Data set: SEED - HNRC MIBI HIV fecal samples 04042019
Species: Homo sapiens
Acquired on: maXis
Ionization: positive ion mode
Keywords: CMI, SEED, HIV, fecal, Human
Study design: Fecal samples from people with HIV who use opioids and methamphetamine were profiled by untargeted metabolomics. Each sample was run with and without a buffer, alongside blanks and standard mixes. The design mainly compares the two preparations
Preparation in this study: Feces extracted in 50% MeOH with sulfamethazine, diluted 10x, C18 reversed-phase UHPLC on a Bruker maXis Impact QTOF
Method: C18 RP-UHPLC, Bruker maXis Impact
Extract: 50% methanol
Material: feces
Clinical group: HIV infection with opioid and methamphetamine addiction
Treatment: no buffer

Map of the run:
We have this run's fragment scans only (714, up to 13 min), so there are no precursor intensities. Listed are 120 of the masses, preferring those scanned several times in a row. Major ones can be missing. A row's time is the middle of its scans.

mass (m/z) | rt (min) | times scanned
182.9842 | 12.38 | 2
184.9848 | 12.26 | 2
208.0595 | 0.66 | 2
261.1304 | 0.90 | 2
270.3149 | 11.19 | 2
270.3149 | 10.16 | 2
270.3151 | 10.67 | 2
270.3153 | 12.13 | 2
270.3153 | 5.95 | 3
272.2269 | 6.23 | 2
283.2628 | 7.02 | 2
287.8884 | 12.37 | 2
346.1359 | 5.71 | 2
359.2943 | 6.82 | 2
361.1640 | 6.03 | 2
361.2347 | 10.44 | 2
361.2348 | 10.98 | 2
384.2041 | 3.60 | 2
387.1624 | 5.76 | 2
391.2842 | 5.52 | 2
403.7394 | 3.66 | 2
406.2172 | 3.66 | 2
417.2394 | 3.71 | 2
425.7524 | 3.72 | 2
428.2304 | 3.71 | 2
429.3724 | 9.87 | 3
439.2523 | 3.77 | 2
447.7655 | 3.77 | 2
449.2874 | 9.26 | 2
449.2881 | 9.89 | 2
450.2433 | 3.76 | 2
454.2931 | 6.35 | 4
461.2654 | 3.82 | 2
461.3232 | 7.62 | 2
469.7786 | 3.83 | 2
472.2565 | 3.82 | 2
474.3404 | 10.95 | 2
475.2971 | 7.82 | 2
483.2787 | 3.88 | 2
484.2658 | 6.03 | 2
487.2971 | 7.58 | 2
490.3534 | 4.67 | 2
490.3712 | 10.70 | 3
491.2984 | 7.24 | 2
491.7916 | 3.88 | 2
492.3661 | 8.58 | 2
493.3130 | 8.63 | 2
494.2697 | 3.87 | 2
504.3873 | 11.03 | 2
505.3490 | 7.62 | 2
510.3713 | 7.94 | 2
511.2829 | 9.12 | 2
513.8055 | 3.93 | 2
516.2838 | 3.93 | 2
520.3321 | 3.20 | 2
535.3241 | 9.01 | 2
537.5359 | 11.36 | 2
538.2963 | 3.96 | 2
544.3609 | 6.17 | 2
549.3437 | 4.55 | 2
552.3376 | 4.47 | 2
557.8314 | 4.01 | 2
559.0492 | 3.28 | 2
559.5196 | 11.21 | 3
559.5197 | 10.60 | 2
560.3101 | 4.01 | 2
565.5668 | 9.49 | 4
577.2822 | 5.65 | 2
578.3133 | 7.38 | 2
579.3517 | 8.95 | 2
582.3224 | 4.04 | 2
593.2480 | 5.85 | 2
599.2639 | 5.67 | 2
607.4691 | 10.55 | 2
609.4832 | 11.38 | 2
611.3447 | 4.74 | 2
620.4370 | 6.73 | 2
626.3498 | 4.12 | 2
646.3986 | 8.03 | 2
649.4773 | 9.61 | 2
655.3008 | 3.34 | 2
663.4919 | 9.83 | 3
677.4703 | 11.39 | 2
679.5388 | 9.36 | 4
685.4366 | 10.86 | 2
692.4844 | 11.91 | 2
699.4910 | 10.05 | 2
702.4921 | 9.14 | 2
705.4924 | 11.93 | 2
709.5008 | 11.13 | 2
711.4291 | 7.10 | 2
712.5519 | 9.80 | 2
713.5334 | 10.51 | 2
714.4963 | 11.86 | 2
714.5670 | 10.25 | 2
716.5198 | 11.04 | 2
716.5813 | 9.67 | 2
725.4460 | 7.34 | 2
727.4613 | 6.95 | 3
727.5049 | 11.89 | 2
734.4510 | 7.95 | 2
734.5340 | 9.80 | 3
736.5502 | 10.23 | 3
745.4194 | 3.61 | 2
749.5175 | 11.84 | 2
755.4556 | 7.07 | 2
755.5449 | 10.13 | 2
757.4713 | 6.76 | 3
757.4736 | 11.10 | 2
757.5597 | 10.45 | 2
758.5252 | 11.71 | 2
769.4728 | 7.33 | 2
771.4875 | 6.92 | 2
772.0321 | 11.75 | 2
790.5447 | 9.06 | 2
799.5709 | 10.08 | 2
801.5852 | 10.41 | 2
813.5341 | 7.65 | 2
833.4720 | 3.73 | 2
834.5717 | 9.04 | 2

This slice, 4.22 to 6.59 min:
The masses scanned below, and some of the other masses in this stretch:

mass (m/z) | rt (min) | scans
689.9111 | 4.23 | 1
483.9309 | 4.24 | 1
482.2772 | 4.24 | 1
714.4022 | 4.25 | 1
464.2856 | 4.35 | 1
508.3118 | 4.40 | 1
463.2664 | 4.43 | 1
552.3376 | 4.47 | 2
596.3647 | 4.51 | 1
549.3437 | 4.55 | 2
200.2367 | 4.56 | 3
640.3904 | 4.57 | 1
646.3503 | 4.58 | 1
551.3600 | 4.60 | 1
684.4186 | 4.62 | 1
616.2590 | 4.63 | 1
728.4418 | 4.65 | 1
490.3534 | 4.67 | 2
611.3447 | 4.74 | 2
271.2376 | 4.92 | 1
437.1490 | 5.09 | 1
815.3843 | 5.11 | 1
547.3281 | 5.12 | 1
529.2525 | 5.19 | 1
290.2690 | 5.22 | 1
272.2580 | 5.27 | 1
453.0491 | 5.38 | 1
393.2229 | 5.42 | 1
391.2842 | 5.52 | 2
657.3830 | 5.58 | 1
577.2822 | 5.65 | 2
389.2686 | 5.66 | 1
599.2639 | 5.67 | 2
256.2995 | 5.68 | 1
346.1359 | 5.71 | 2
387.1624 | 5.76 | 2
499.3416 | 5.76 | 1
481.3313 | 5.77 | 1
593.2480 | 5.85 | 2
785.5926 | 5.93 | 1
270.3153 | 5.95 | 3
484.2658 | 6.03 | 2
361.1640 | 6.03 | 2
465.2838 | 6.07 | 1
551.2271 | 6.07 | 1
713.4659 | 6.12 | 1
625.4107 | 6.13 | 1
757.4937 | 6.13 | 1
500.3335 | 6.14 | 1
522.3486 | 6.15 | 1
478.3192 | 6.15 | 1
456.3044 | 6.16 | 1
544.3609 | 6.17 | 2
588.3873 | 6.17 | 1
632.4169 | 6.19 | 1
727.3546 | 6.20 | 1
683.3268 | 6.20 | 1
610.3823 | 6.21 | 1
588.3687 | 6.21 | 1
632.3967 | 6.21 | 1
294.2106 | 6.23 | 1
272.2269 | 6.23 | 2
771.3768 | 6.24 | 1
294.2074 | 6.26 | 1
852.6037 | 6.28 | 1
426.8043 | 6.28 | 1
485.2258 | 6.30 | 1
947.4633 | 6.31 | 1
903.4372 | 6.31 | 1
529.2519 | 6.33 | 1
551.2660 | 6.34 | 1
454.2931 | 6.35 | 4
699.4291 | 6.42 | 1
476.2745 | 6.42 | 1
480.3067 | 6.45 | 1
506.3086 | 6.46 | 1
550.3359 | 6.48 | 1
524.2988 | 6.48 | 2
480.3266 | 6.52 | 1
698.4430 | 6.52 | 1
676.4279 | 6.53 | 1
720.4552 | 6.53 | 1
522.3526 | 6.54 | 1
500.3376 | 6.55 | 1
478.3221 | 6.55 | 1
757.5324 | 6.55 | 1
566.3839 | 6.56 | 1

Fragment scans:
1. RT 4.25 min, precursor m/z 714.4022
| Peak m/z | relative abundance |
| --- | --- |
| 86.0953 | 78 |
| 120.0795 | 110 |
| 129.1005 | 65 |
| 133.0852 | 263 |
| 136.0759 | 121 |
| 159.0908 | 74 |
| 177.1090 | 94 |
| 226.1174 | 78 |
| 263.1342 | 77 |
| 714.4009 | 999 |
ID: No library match. Formula: undetermined. Fragments with one fitting formula: 159.0908 C10H11N2+, 136.0759 C8H10NO+, 120.0795 C8H10N+, 86.0953 C5H12N+. Commonly read as 159.0908 (tryptophan immonium), 136.0759 (tyrosine immonium), 120.0795 (phenylalanine immonium), though other structures fit.

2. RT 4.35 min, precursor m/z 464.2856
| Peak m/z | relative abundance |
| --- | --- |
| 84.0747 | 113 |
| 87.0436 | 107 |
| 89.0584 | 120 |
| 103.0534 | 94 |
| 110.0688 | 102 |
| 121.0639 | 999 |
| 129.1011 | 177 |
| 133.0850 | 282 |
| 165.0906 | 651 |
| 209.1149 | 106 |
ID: Assigned ions: 165.0906 C10H13O2+, 133.0850 C6H13O3+, 121.0639 C8H9O+, 89.0584 C4H9O2+. [M+NH4]+ of C22H38O9; best candidate, uncertain: OCCOCCOCCOCCOCCOCCOCCOCCOc1ccccc1. Likely class: Phenol ethers.
Structure candidates for C22H38O9 [M+NH4]+, most likely first: OCCOCCOCCOCCOCCOCCOCCOCCOc1ccccc1 63% | other 37%

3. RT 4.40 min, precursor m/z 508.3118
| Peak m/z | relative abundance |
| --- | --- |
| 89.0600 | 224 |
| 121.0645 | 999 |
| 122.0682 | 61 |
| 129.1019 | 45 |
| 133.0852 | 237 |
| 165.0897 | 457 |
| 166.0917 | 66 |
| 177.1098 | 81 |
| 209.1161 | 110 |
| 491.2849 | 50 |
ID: Peaks explained: 165.0897 C10H13O2+, 133.0852 C6H13O3+, 121.0645 C8H9O+, 89.0600 C4H9O2+. Likely OCCOCCOCCOCCOCCOCCOCCOCCOCCOc1ccccc1 (C24H42O10, [M+NH4]+).
Structure candidates for C24H42O10 [M+NH4]+, most likely first: OCCOCCOCCOCCOCCOCCOCCOCCOCCOc1ccccc1 75% | other 25%

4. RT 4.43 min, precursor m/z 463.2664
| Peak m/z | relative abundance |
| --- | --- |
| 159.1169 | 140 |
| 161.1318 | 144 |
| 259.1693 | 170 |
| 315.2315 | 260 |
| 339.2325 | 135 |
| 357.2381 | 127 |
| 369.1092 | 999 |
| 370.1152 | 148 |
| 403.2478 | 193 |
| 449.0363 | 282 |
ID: Assigned ions: 403.2478 C24H35O5+, 315.2315 C21H31O2+, 259.1693 C17H23O2+. Ion formula probably C24H40NaO7+.

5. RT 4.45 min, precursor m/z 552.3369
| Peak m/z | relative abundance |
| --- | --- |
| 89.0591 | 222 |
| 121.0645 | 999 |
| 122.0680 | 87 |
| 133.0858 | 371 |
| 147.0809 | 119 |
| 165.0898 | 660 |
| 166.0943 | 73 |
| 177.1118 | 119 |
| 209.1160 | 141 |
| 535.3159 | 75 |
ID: Assigned ions: 165.0898 C10H13O2+, 121.0645 C8H9O+. Likely OCCOCCOCCOCCOCCOCCOCCOCCOCCOCCOc1ccccc1 (C26H46O11, [M+NH4]+).
Structure candidates for C26H46O11 [M+NH4]+, most likely first: OCCOCCOCCOCCOCCOCCOCCOCCOCCOCCOc1ccccc1 72% | other 28%

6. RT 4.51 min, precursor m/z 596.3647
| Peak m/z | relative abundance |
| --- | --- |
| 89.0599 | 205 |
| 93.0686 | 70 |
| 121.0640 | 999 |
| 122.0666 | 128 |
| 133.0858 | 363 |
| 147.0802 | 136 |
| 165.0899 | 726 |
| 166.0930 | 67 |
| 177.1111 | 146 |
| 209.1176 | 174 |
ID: Assigned product ions: 177.1111 C8H17O4+, 165.0899 C10H13O2+, 147.0802 C10H11O+, 133.0858 C6H13O3+, 121.0640 C8H9O+, 89.0599 C4H9O2+. Likely OCCOCCOCCOCCOCCOCCOCCOCCOCCOCCOCCOc1ccccc1 (C28H50O12, [M+NH4]+).
Structure candidates for C28H50O12 [M+NH4]+, most likely first: OCCOCCOCCOCCOCCOCCOCCOCCOCCOCCOCCOc1ccccc1 71% | other 29%

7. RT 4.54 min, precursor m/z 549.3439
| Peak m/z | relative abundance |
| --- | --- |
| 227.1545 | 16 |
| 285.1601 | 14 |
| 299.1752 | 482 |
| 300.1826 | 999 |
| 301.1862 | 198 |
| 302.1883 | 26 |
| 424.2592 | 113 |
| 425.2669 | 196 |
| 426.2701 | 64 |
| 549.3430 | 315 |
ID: C32H45N4O4+; most likely C32H44N4O4 as [M+H]+. No structure assigned. Likely class: Tetrapyrroles and derivatives. A better scan would help confirm this.

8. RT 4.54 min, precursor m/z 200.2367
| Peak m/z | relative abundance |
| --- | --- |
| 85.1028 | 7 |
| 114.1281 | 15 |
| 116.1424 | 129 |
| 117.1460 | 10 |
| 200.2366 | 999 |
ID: Fragments: 116.1424 C7H18N+, 114.1281 C7H16N+. The ion is C13H30N+.

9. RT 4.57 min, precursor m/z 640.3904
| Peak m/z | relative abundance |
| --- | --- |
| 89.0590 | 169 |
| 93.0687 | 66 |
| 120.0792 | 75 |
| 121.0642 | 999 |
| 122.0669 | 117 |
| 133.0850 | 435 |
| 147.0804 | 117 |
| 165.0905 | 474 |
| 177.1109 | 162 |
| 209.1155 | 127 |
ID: Fragments: 209.1155 C12H17O3+, 177.1109 C8H17O4+, 165.0905 C10H13O2+, 133.0850 C6H13O3+, 121.0642 C8H9O+, 89.0590 C4H9O2+. Likely OCCOCCOCCOCCOCCOCCOCCOCCOCCOCCOCCOCCOc1ccccc1 (C30H54O13, [M+NH4]+).
Structure candidates for C30H54O13 [M+NH4]+, most likely first: OCCOCCOCCOCCOCCOCCOCCOCCOCCOCCOCCOCCOc1ccccc1 73% | other 27%

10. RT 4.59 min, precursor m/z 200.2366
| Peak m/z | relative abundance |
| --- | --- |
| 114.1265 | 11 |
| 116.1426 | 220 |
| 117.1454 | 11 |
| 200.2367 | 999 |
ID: Fragments: 116.1426 C7H18N+, 114.1265 C7H16N+. The ion is C13H30N+. Likely class: Organonitrogen compounds.

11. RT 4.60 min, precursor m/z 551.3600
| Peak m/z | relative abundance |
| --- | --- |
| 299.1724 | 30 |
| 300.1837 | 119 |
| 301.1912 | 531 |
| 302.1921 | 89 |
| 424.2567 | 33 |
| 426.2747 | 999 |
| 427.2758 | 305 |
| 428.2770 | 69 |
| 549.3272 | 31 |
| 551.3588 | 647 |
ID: Assigned product ions: 426.2747 C25H36N3O3+, 301.1912 C18H25N2O2+. Ion formula probably C32H47N4O4+.

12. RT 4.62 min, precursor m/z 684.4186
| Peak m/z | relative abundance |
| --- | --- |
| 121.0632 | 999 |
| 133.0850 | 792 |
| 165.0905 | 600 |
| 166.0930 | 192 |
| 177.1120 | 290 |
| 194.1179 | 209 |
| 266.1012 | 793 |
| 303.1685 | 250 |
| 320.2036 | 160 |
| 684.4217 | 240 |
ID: The ion is C32H62NO14+. A better scan would help confirm this.

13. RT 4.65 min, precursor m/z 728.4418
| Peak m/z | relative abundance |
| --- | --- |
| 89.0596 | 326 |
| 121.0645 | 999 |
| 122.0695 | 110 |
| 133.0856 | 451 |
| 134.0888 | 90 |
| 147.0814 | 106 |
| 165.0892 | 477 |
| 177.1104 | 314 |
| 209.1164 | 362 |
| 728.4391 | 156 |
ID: Assigned product ions: 209.1164 C12H17O3+, 133.0856 C6H13O3+, 121.0645 C8H9O+, 89.0596 C4H9O2+. [M+NH4]+ of C34H62O15; best candidate, uncertain: OCCOCCOCCOCCOCCOCCOCCOCCOCCOCCOCCOCCOCCOCCOc1ccccc1.
Structure candidates for C34H62O15 [M+NH4]+, most likely first: OCCOCCOCCOCCOCCOCCOCCOCCOCCOCCOCCOCCOCCOCCOc1ccccc1 62% | other 38%

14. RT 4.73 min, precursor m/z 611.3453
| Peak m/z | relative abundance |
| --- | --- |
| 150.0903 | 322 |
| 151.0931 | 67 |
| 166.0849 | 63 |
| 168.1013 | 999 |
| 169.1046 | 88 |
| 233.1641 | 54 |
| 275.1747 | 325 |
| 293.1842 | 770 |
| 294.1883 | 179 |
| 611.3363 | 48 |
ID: C33H47N4O7+; most likely C33H46N4O7 as [M+H]+. No structure assigned. Likely class: Tetrapyrroles and derivatives. A better scan would help confirm this.

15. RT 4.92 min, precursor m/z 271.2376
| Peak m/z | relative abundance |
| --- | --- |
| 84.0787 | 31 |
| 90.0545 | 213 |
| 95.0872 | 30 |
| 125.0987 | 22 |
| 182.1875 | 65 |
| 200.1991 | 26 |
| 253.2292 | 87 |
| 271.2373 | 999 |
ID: Ion formula probably C15H31N2O2+. A better scan would help confirm this.

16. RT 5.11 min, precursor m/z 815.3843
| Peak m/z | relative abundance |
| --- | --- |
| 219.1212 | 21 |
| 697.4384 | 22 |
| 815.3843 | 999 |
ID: Ion formula probably C40H59N6O8S2+. Another ion of the same compound would help confirm this.

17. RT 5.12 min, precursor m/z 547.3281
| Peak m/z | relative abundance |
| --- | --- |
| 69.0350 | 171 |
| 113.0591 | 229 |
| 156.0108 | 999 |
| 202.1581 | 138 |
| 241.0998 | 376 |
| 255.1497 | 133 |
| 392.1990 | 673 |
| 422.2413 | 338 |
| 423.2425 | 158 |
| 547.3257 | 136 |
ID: Ion formula probably C32H43N4O4+. A better scan would help confirm this.

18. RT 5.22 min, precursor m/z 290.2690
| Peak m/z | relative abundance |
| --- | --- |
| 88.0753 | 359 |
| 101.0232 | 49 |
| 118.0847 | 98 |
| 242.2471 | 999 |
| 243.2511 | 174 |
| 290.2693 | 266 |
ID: Assigned product ions: 242.2471 C15H32NO+, 88.0753 C4H10NO+. Ion formula probably C16H36NO3+.
Structure candidates for C16H36NO3 [M]+, most likely first: dodecyl-hydroxy-bis(2-hydroxyethyl)azanium, CCCCCCCCCCCC[N+](O)(CCO)CCO 43% | other 57%

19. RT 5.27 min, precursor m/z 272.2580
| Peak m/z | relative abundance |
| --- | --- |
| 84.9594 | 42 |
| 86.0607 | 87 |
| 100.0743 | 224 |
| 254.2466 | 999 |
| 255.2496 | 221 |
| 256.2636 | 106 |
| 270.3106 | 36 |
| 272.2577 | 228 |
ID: Ion formula probably C16H34NO2+. A better scan would help confirm this.

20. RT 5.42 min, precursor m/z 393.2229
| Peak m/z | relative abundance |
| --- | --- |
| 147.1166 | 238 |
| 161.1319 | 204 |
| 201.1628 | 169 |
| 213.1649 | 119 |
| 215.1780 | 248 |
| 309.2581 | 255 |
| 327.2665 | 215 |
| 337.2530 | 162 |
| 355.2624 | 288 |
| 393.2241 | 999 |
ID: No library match. Formula: undetermined. Fragments with one fitting formula: 161.1319 C12H17+, 147.1166 C11H15+.

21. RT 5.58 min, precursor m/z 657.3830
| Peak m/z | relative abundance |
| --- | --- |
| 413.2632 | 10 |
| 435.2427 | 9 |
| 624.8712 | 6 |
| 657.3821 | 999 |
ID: Ion formula probably C32H58NaO12+. Another ion of the same compound would help confirm this.

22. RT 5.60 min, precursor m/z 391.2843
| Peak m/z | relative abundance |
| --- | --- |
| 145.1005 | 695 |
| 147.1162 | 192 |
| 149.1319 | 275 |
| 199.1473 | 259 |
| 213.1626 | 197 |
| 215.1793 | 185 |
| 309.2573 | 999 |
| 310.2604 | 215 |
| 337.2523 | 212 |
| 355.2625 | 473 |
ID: Peaks explained: 355.2625 C24H35O2+, 337.2523 C24H33O+, 309.2573 C23H33+, 199.1473 C15H19+, 149.1319 C11H17+, 145.1005 C11H13+. Putatively 12-Ketolithocholic acid (C24H38O4, [M+H]+): C1CC(C(C)CCC(=O)O)C2(C)C(=O)CC3C(CCC4CC(O)CCC43C)C12

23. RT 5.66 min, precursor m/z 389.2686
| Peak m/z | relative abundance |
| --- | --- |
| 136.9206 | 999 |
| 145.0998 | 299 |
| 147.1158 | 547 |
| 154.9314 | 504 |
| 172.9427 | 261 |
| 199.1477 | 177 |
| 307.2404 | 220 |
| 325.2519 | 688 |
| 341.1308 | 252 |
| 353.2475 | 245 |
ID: Assigned ions: 353.2475 C24H33O2+, 325.2519 C23H33O+, 307.2404 C23H31+, 199.1477 C15H19+, 147.1158 C11H15+, 145.0998 C11H13+. Ion formula probably C24H37O4+. Likely class: Steroids and steroid derivatives.

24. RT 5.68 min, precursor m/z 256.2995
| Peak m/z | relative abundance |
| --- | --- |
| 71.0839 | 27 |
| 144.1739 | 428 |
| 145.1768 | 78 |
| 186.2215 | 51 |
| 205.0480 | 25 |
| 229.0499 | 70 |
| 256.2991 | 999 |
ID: The ion is C17H38N+. A better scan would help confirm this.

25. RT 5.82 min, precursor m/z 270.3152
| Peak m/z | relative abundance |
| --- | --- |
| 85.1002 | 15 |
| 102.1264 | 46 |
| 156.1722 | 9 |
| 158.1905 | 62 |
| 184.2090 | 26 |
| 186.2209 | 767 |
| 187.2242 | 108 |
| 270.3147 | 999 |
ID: Assigned ions: 186.2209 C12H28N+, 158.1905 C10H24N+, 102.1264 C6H16N+. The ion is C18H40N+.

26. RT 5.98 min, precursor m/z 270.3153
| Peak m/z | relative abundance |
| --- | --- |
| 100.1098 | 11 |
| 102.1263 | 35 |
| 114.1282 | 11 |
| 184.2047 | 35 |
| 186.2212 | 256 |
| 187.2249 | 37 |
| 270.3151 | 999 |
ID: Fragments: 186.2212 C12H28N+, 184.2047 C12H26N+, 114.1282 C7H16N+. The ion is C18H40N+.

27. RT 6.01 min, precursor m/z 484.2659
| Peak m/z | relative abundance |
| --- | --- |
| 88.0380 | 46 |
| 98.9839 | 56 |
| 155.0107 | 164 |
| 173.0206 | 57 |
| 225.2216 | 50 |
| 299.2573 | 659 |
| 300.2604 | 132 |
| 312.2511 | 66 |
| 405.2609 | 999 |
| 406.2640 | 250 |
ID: Fragment formulas: 312.2511 C18H34NO3+, 299.2573 C18H35O3+, 173.0206 C3H10O6P+, 155.0107 C3H8O5P+, 98.9839 H4O4P+, 88.0380 C3H6NO2+. Likely the lipid LPS 15:0 (C21H42NO9P, [M+H]+).

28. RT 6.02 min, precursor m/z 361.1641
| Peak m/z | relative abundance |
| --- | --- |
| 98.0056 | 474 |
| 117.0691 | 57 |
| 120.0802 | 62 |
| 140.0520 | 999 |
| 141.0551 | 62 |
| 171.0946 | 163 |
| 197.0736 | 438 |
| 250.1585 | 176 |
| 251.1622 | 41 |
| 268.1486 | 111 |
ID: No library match. Formula: undetermined. Fragments with one fitting formula: 120.0802 C8H10N+, 117.0691 C9H9+.

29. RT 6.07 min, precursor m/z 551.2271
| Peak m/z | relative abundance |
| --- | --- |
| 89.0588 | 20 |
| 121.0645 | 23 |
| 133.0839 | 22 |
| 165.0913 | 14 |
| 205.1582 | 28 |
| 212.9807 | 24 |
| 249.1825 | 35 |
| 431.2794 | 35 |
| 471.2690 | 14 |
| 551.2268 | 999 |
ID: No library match. Formula: undetermined. Precursor loses SO3 to 471.2690. Fragments with one fitting formula: 121.0645 C8H9O+, 89.0588 C4H9O2+. Commonly read as 89.0588 (polyethylene glycol unit), though other structures fit.

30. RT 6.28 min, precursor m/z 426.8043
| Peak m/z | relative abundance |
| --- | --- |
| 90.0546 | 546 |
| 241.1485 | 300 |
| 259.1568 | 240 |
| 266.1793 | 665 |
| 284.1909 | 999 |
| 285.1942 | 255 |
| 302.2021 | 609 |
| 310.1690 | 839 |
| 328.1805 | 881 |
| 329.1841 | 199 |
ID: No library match. Formula: undetermined. Fragments with one fitting formula: 90.0546 C3H8NO2+.

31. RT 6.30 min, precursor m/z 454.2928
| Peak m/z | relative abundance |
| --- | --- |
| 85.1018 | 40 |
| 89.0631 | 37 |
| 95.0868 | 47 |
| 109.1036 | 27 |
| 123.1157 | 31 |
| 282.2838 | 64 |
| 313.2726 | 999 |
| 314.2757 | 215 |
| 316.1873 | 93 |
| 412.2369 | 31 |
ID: Fragments: 316.1873 C12H31NO6P+, 313.2726 C19H37O3+, 85.1018 C6H13+. Lipid: LPE 16:0 (C21H44NO7P, [M+H]+).

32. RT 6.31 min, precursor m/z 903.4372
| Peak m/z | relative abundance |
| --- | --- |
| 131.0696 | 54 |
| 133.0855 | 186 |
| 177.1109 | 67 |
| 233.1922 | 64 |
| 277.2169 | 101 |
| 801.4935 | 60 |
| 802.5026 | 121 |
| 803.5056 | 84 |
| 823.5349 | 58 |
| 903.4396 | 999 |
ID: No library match. Formula: undetermined. Fragments with one fitting formula: 133.0855 C6H13O3+. Commonly read as 133.0855 (polyethylene glycol unit), though other structures fit.

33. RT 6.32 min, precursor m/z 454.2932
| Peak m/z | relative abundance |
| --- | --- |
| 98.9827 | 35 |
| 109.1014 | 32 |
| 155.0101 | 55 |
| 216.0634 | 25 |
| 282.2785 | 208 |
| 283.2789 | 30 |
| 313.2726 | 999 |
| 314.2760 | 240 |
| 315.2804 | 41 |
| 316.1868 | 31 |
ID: Assigned ions: 313.2726 C19H37O3+, 282.2785 C18H36NO+. LPE 16:0, C21H44NO7P, [M+H]+; lysophosphatidylethanolamine by its class-specific fragments. Branching and the place of the chain on the backbone are not determined.

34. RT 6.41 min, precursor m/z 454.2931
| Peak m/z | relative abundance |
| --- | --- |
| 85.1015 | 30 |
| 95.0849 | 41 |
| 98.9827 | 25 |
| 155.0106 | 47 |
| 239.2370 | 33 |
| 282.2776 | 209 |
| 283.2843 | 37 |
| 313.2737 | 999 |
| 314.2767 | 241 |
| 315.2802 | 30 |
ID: Assigned ions: 313.2737 C19H37O3+, 282.2776 C18H36NO+, 155.0106 C3H8O5P+, 95.0849 C7H11+. Fragments are those of a lysophosphatidylethanolamine. Mass fits LPE 16:0, C21H44NO7P, as [M+H]+.

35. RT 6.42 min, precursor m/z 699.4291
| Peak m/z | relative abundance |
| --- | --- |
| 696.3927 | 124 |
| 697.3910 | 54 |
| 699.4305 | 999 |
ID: The ion is C35H64NaO12+. Another ion of the same compound would help confirm this.

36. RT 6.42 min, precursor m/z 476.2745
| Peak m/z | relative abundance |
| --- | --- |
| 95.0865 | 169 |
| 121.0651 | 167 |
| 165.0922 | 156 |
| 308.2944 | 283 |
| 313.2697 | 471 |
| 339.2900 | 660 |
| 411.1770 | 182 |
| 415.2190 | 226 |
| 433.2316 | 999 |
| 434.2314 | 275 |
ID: Appears at about the same time as scan 31, and the two masses fit one molecule, C21H44NO7P, as [M+H]+ there and [M+Na]+ here. The ion is then C21H44NNaO7P+.

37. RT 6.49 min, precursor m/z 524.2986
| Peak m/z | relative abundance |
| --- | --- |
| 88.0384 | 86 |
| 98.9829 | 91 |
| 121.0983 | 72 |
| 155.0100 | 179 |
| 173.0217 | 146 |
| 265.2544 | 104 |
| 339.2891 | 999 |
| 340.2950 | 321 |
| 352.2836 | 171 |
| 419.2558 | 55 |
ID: Fragment formulas: 339.2891 C21H39O3+, 155.0100 C3H8O5P+. C24H46NO9P, [M+H]+: LPS 18:1 or an isomer (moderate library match).

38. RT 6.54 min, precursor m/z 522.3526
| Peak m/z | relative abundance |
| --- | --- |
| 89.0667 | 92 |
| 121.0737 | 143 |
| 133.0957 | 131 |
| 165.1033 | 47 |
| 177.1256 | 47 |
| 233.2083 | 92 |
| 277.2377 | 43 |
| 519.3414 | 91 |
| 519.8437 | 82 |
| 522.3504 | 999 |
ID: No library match. Formula: undetermined.

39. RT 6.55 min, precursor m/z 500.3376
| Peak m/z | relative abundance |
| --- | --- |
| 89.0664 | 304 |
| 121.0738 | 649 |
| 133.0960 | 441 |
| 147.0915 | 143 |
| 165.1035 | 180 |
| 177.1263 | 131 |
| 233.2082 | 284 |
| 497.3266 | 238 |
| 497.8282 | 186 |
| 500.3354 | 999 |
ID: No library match. Formula: undetermined. Fragments with one fitting formula: 147.0915 C9H11N2+, 133.0960 C5H13N2O2+.

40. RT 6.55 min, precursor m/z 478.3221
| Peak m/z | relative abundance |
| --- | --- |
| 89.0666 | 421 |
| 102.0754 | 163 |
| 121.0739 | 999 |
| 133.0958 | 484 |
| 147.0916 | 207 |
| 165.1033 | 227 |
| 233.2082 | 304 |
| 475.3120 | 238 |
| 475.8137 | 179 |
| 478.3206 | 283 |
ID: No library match. Formula: undetermined. Fragments with one fitting formula: 147.0916 C9H11N2+, 133.0958 C5H13N2O2+.

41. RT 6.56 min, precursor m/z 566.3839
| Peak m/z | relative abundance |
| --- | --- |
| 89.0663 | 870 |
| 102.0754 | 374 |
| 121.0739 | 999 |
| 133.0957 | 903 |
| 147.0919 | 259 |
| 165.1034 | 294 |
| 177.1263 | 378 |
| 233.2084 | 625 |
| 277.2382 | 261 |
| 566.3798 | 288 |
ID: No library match. Formula: undetermined.

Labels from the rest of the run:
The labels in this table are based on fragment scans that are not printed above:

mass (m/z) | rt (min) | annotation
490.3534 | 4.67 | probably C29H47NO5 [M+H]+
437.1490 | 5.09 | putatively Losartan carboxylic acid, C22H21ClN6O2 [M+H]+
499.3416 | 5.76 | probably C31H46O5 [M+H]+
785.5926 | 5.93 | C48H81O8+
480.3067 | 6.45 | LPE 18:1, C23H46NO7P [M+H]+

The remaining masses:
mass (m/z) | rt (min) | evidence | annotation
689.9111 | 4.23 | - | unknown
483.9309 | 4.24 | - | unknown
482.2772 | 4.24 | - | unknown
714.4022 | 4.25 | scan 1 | unknown
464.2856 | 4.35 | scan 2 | tentatively OCCOCCOCCOCCOCCOCCOCCOCCOc1ccccc1, C22H38O9 [M+NH4]+, usually a lab contaminant
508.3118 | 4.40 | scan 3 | likely OCCOCCOCCOCCOCCOCCOCCOCCOCCOc1ccccc1, C24H42O10 [M+NH4]+, usually a lab contaminant
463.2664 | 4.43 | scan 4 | tentatively C24H40NaO7+
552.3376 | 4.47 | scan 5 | likely OCCOCCOCCOCCOCCOCCOCCOCCOCCOCCOc1ccccc1, C26H46O11 [M+NH4]+, usually a lab contaminant
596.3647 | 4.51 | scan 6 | likely OCCOCCOCCOCCOCCOCCOCCOCCOCCOCCOCCOc1ccccc1, C28H50O12 [M+NH4]+, usually a lab contaminant
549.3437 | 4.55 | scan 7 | probably C32H44N4O4 [M+H]+
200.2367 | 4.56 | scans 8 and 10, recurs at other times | C13H30N+ (perhaps background, or a peak's tail)
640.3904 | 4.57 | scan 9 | likely OCCOCCOCCOCCOCCOCCOCCOCCOCCOCCOCCOCCOc1ccccc1, C30H54O13 [M+NH4]+, usually a lab contaminant
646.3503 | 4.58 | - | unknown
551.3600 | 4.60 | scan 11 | tentatively C32H47N4O4+
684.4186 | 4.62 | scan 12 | probably C32H62NO14+, in a PEG-type series, so probably a contaminant
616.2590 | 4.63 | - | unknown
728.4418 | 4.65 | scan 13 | tentatively OCCOCCOCCOCCOCCOCCOCCOCCOCCOCCOCCOCCOCCOCCOc1ccccc1, C34H62O15 [M+NH4]+, usually a lab contaminant
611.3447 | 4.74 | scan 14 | probably C33H46N4O7 [M+H]+
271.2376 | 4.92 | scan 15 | tentatively C15H31N2O2+
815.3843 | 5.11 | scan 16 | tentatively C40H59N6O8S2+
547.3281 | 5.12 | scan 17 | tentatively C32H43N4O4+
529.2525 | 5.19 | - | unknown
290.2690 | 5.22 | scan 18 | tentatively C16H36NO3+
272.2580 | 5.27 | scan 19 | tentatively C16H34NO2+
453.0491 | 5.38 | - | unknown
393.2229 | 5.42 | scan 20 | unknown
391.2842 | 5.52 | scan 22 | putatively 12-Ketolithocholic acid, C24H38O4 [M+H]+
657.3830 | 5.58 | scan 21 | tentatively C32H58NaO12+
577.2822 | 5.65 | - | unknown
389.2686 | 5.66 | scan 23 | tentatively C24H37O4+
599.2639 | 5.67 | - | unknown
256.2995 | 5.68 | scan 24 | probably C17H38N+
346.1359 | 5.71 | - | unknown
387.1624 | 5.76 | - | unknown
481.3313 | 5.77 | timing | probably [M+H-H2O]+ of the molecule that gives 499.3416 (C31H46O5)
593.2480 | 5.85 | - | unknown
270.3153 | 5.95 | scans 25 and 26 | C18H40N+
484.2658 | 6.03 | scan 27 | likely LPS 15:0, C21H42NO9P [M+H]+
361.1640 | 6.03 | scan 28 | unknown
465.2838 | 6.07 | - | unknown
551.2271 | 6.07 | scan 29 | unknown
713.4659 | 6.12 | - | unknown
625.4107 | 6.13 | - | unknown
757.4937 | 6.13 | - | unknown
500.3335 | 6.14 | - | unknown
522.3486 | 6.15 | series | likely a PEG-type polymer or detergent, in a series with steps of C2H4O
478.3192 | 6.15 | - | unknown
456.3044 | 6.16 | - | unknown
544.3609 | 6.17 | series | likely a PEG-type polymer or detergent, in a series with steps of C2H4O
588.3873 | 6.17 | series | likely a PEG-type polymer or detergent, in a series with steps of C2H4O
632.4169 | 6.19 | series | likely a PEG-type polymer or detergent, in a series with steps of C2H4O
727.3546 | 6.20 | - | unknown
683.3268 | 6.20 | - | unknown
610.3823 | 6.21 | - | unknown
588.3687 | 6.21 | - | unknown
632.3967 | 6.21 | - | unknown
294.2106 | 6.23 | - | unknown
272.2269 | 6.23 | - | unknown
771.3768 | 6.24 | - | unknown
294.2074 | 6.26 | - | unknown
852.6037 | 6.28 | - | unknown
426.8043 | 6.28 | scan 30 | unknown
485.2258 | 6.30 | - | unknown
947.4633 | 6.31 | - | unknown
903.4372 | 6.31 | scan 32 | unknown
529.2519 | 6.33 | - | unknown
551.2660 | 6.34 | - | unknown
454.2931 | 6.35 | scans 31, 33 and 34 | LPE 16:0, C21H44NO7P [M+H]+
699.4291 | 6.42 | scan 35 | probably C35H64NaO12+
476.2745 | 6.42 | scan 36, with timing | probably [M+Na]+ of the molecule that gives 454.2931 (LPE 16:0)
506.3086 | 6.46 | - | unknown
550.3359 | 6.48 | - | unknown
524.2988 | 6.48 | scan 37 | tentatively LPS 18:1 or an isomer, C24H46NO9P [M+H]+
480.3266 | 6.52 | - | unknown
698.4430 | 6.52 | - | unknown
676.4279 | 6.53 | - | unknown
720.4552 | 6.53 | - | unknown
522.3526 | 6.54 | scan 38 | unknown
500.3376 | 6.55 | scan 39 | unknown
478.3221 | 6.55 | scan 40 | unknown
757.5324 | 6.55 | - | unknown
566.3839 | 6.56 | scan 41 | unknown

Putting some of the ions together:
- At 5.76 min, 2 masses probably come from one molecule, C31H46O5: 499.3416 [M+H]+ and 481.3313 [M+H-H2O]+.
- At 6.35 min, 2 masses probably come from one molecule, LPE 16:0 (C21H44NO7P): 454.2931 [M+H]+ and 476.2745 [M+Na]+.